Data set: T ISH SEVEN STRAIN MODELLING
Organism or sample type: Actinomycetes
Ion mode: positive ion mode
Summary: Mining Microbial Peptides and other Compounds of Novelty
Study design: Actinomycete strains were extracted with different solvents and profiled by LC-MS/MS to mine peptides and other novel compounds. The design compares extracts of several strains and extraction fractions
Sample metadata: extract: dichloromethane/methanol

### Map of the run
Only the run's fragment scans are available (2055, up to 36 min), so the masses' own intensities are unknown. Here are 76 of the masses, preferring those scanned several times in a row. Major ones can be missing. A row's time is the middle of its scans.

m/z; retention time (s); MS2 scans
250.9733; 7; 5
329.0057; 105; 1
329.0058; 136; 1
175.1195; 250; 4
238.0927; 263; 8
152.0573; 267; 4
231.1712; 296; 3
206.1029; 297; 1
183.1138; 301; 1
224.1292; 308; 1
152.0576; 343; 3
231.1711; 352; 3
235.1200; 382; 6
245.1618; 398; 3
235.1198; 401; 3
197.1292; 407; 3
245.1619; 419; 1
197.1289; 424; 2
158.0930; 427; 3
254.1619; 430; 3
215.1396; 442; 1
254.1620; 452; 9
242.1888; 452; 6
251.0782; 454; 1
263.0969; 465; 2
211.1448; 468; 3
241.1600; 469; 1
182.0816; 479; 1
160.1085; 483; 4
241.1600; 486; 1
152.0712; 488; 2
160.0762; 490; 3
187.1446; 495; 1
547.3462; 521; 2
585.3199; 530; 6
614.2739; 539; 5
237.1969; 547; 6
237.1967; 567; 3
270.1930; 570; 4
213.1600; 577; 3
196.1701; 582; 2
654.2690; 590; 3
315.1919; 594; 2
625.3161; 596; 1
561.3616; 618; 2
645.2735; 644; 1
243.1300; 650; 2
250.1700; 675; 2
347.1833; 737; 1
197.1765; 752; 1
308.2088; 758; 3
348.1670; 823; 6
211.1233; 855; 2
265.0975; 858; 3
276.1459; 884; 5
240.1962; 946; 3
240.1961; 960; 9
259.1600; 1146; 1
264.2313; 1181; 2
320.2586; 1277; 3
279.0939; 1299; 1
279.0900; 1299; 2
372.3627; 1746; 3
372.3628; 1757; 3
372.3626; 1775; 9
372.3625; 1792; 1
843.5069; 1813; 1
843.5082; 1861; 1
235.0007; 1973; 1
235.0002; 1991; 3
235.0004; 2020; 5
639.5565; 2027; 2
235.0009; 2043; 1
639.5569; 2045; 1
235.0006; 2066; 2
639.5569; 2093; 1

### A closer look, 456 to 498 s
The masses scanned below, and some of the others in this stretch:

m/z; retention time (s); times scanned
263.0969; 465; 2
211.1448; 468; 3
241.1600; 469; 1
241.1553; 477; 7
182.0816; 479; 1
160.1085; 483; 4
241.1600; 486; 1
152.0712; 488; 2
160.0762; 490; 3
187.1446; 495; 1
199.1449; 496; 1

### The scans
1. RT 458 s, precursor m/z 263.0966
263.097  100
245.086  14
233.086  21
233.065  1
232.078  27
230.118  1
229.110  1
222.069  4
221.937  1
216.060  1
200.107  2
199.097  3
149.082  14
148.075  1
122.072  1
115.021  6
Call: C12H14N4OS, seen as [M+H]+; assigned to Thiochrome, CC1=C(CCO)SC2=Nc3nc(C)ncc3CN21. Confidence 0.93. Class: Diazines.
Ranked candidates for C12H14N4OS [M+H]+: 0.93 Thiochrome, CC1=C(CCO)SC2=Nc3nc(C)ncc3CN21; 0.07 something else
Peaks: 115.021 C5H7OS+ (loss of C7H8N4); 149.082 C7H9N4+ (loss of C5H6OS); 199.097 C11H11N4+ (loss of CH4OS); 216.060 C11H10N3S+ (loss of CH5NO); 222.069 C10H12N3OS+ (loss of C2H3N); 229.110 C12H13N4O+ (loss of H2S); 233.086 C11H13N4S+ (loss of CH2O); 245.086 C12H13N4S+ (loss of H2O); 263.097 C12H15N4OS+ precursor

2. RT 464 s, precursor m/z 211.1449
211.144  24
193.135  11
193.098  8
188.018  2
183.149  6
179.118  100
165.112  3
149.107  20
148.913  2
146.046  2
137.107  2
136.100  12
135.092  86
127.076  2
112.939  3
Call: Tentative composition C11H19N2O2+. Confidence 0.68.
Peaks: 135.092 C8H11N2+ (loss of C3H8O2); 149.107 C9H13N2+ (loss of C2H6O2); 179.118 C10H15N2O+ (loss of CH4O); 183.149 C10H19N2O+ (loss of CO); 211.144 C11H19N2O2+ precursor

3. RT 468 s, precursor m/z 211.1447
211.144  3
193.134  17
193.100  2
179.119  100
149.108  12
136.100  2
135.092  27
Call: Tentative composition C11H19N2O2+. Confidence 0.68.
Peaks: 135.092 C8H11N2+ (loss of C3H8O2); 149.108 C9H13N2+ (loss of C2H6O2); 179.119 C10H15N2O+ (loss of CH4O); 193.134 C11H17N2O+ (loss of H2O); 211.144 C11H19N2O2+ precursor

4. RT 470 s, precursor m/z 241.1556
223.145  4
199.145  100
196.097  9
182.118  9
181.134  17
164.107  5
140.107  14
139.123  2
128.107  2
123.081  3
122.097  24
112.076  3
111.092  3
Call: C12H21N2O3+; most likely C12H20N2O3 as [M+H]+. No structure assigned. Confidence 0.83.
Peaks: 122.097 C8H12N+ (loss of C4H9NO3); 164.107 C10H14NO+ (loss of C2H7NO2); 196.097 C10H14NO3+ (loss of C2H7N); 199.145 C10H19N2O2+ (loss of C2H2O)

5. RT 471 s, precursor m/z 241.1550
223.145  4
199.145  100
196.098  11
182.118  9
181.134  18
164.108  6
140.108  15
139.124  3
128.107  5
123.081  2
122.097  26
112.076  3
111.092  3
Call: C12H21N2O3+; most likely C12H20N2O3 as [M+H]+. No structure assigned. Confidence 0.83.
Peaks: 122.097 C8H12N+ (loss of C4H9NO3); 128.107 C7H14NO+ (loss of C5H7NO2); 164.108 C10H14NO+ (loss of C2H7NO2); 196.098 C10H14NO3+ (loss of C2H7N); 199.145 C10H19N2O2+ (loss of C2H2O)

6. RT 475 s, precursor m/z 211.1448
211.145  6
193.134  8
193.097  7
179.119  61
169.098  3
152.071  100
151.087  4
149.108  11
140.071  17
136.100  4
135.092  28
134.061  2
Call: Tentative composition C11H19N2O2+. Confidence 0.68.
Peaks: 135.092 C8H11N2+ (loss of C3H8O2); 140.071 C7H10NO2+ (loss of C4H9N); 149.108 C9H13N2+ (loss of C2H6O2); 151.087 C8H11N2O+ (loss of C3H8O); 152.071 C8H10NO2+ (loss of C3H9N); 179.119 C10H15N2O+ (loss of CH4O); 193.134 C11H17N2O+ (loss of H2O); 211.145 C11H19N2O2+ precursor

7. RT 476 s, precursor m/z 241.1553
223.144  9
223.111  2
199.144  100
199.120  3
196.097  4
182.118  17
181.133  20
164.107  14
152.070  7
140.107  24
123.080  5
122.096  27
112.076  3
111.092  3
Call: C12H21N2O3+; most likely C12H20N2O3 as [M+H]+. No structure assigned. Confidence 0.83.
Peaks: 122.096 C8H12N+ (loss of C4H9NO3); 123.080 C8H11O+ (loss of C4H10N2O2); 152.070 C8H10NO2+ (loss of C4H11NO); 164.107 C10H14NO+ (loss of C2H7NO2); 199.144 C10H19N2O2+ (loss of C2H2O); 223.144 C12H19N2O2+ (loss of H2O)

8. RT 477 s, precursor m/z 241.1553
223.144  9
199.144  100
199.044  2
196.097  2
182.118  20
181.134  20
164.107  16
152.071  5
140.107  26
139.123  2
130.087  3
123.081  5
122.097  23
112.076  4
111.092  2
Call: C12H21N2O3+; most likely C12H20N2O3 as [M+H]+. No structure assigned. Confidence 0.84.
Peaks: 122.097 C8H12N+ (loss of C4H9NO3); 123.081 C8H11O+ (loss of C4H10N2O2); 152.071 C8H10NO2+ (loss of C4H11NO); 164.107 C10H14NO+ (loss of C2H7NO2); 199.144 C10H19N2O2+ (loss of C2H2O); 223.144 C12H19N2O2+ (loss of H2O)

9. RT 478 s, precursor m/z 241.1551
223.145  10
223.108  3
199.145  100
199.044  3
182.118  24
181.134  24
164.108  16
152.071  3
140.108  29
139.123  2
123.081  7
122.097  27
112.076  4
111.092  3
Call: C12H21N2O3+; most likely C12H20N2O3 as [M+H]+. No structure assigned. Confidence 0.84.
Peaks: 122.097 C8H12N+ (loss of C4H9NO3); 123.081 C8H11O+ (loss of C4H10N2O2); 164.108 C10H14NO+ (loss of C2H7NO2); 199.145 C10H19N2O2+ (loss of C2H2O); 223.145 C12H19N2O2+ (loss of H2O)

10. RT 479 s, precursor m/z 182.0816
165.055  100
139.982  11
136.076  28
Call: C9H12NO3+; most likely C9H11NO3 as [M+H]+. No structure assigned. Confidence 0.98.
Ranked candidates for C9H11NO3 [M+H]+: 0.37 Tyrosine, NC(Cc1ccc(O)cc1)C(=O)O; 0.04 2-[(2-hydroxyphenyl)methylamino]acetic acid, O=C(O)CNCc1ccccc1O; 0.59 something else
Peaks: 136.076 C8H10NO+ (loss of CH2O2); 165.055 C9H9O3+ (loss of NH3)

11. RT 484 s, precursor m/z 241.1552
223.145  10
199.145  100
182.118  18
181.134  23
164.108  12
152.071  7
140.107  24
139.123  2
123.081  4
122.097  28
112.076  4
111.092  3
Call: C12H21N2O3+; most likely C12H20N2O3 as [M+H]+. No structure assigned. Confidence 0.84.
Peaks: 112.076 C6H10NO+ (loss of C6H11NO2); 122.097 C8H12N+ (loss of C4H9NO3); 123.081 C8H11O+ (loss of C4H10N2O2); 152.071 C8H10NO2+ (loss of C4H11NO); 164.108 C10H14NO+ (loss of C2H7NO2); 199.145 C10H19N2O2+ (loss of C2H2O); 223.145 C12H19N2O2+ (loss of H2O)

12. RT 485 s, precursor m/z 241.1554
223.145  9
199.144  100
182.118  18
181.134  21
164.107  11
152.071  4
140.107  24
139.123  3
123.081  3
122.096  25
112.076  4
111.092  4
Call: C12H21N2O3+; most likely C12H20N2O3 as [M+H]+. No structure assigned. Confidence 0.84.
Peaks: 122.096 C8H12N+ (loss of C4H9NO3); 164.107 C10H14NO+ (loss of C2H7NO2); 199.144 C10H19N2O2+ (loss of C2H2O); 223.145 C12H19N2O2+ (loss of H2O)

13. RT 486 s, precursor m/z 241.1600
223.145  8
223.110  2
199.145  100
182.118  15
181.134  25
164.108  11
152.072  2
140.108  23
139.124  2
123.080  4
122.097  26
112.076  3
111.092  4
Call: No annotation.

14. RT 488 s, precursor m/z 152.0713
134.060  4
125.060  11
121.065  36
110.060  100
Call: The ion is C8H10NO2+. Confidence 0.91.
Ranked candidates for C8H9NO2 [M+H]+: 0.32 Acetaminophen, CC(=O)Nc1ccc(O)cc1; 0.07 2-Acetamidophenol, CC(=O)Nc1ccccc1O; 0.04 3-Acetamidophenol, CC(=O)Nc1cccc(O)c1; 0.57 something else
Peaks: 110.060 C6H8NO+ (loss of C2H2O); 125.060 C7H9O2+ (loss of HCN); 134.060 C8H8NO+ (loss of H2O)

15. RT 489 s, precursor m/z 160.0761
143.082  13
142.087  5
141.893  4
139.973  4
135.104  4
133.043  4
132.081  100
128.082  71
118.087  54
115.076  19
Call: Neutral losses: CO to 132.081. Low-mass fragments fit 132.081 C9H10N+.

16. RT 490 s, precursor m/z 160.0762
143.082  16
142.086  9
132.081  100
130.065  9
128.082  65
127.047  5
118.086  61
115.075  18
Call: Neutral losses: CO to 132.081. Low-mass fragments fit 132.081 C9H10N+, 130.065 C9H8N+.

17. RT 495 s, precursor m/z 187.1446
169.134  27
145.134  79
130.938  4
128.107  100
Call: [M+H]+ of C9H18N2O2; best candidate, uncertain: N-(5-acetamidopentyl)acetamide, CC(=O)NCCCCCNC(C)=O. Confidence 0.59.
Ranked candidates for C9H18N2O2 [M+H]+: 0.59 N-(5-acetamidopentyl)acetamide, CC(=O)NCCCCCNC(C)=O; 0.41 something else
Peaks: 128.107 C7H14NO+ (loss of C2H5NO); 145.134 C7H17N2O+ (loss of C2H2O); 169.134 C9H17N2O+ (loss of H2O)

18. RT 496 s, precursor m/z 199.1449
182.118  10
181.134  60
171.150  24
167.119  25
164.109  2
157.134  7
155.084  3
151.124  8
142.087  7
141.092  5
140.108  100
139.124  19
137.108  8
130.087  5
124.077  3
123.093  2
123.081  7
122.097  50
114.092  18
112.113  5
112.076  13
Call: The ion is C10H19N2O2+. Confidence 0.97.
Peaks: 112.076 C6H10NO+ (loss of C4H9NO); 114.092 C6H12NO+ (loss of C4H7NO); 122.097 C8H12N+ (loss of C2H7NO2); 123.081 C8H11O+ (loss of C2H8N2O); 137.108 C8H13N2+ (loss of C2H6O2); 139.124 C8H15N2+ (loss of C2H4O2); 142.087 C7H12NO2+ (loss of C3H7N); 151.124 C9H15N2+ (loss of CH4O2); 157.134 C8H17N2O+ (loss of C2H2O); 167.119 C9H15N2O+ (loss of CH4O); 171.150 C9H19N2O+ (loss of CO)

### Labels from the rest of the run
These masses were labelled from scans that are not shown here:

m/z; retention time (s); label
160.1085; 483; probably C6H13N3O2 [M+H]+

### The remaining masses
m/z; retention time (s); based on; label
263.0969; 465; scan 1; Thiochrome, C12H14N4OS [M+H]+
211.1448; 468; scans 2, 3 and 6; tentatively C11H19N2O2+
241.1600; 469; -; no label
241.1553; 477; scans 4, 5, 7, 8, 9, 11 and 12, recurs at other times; probably C12H20N2O3 [M+H]+ (perhaps background, or a peak's tail)
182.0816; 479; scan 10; probably C9H11NO3 [M+H]+
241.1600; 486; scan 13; no label
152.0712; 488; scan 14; C8H10NO2+
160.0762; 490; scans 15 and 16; no label
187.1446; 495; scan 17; tentatively N-(5-acetamidopentyl)acetamide, C9H18N2O2 [M+H]+
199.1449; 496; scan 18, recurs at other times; C10H19N2O2+ (perhaps background, or a peak's tail)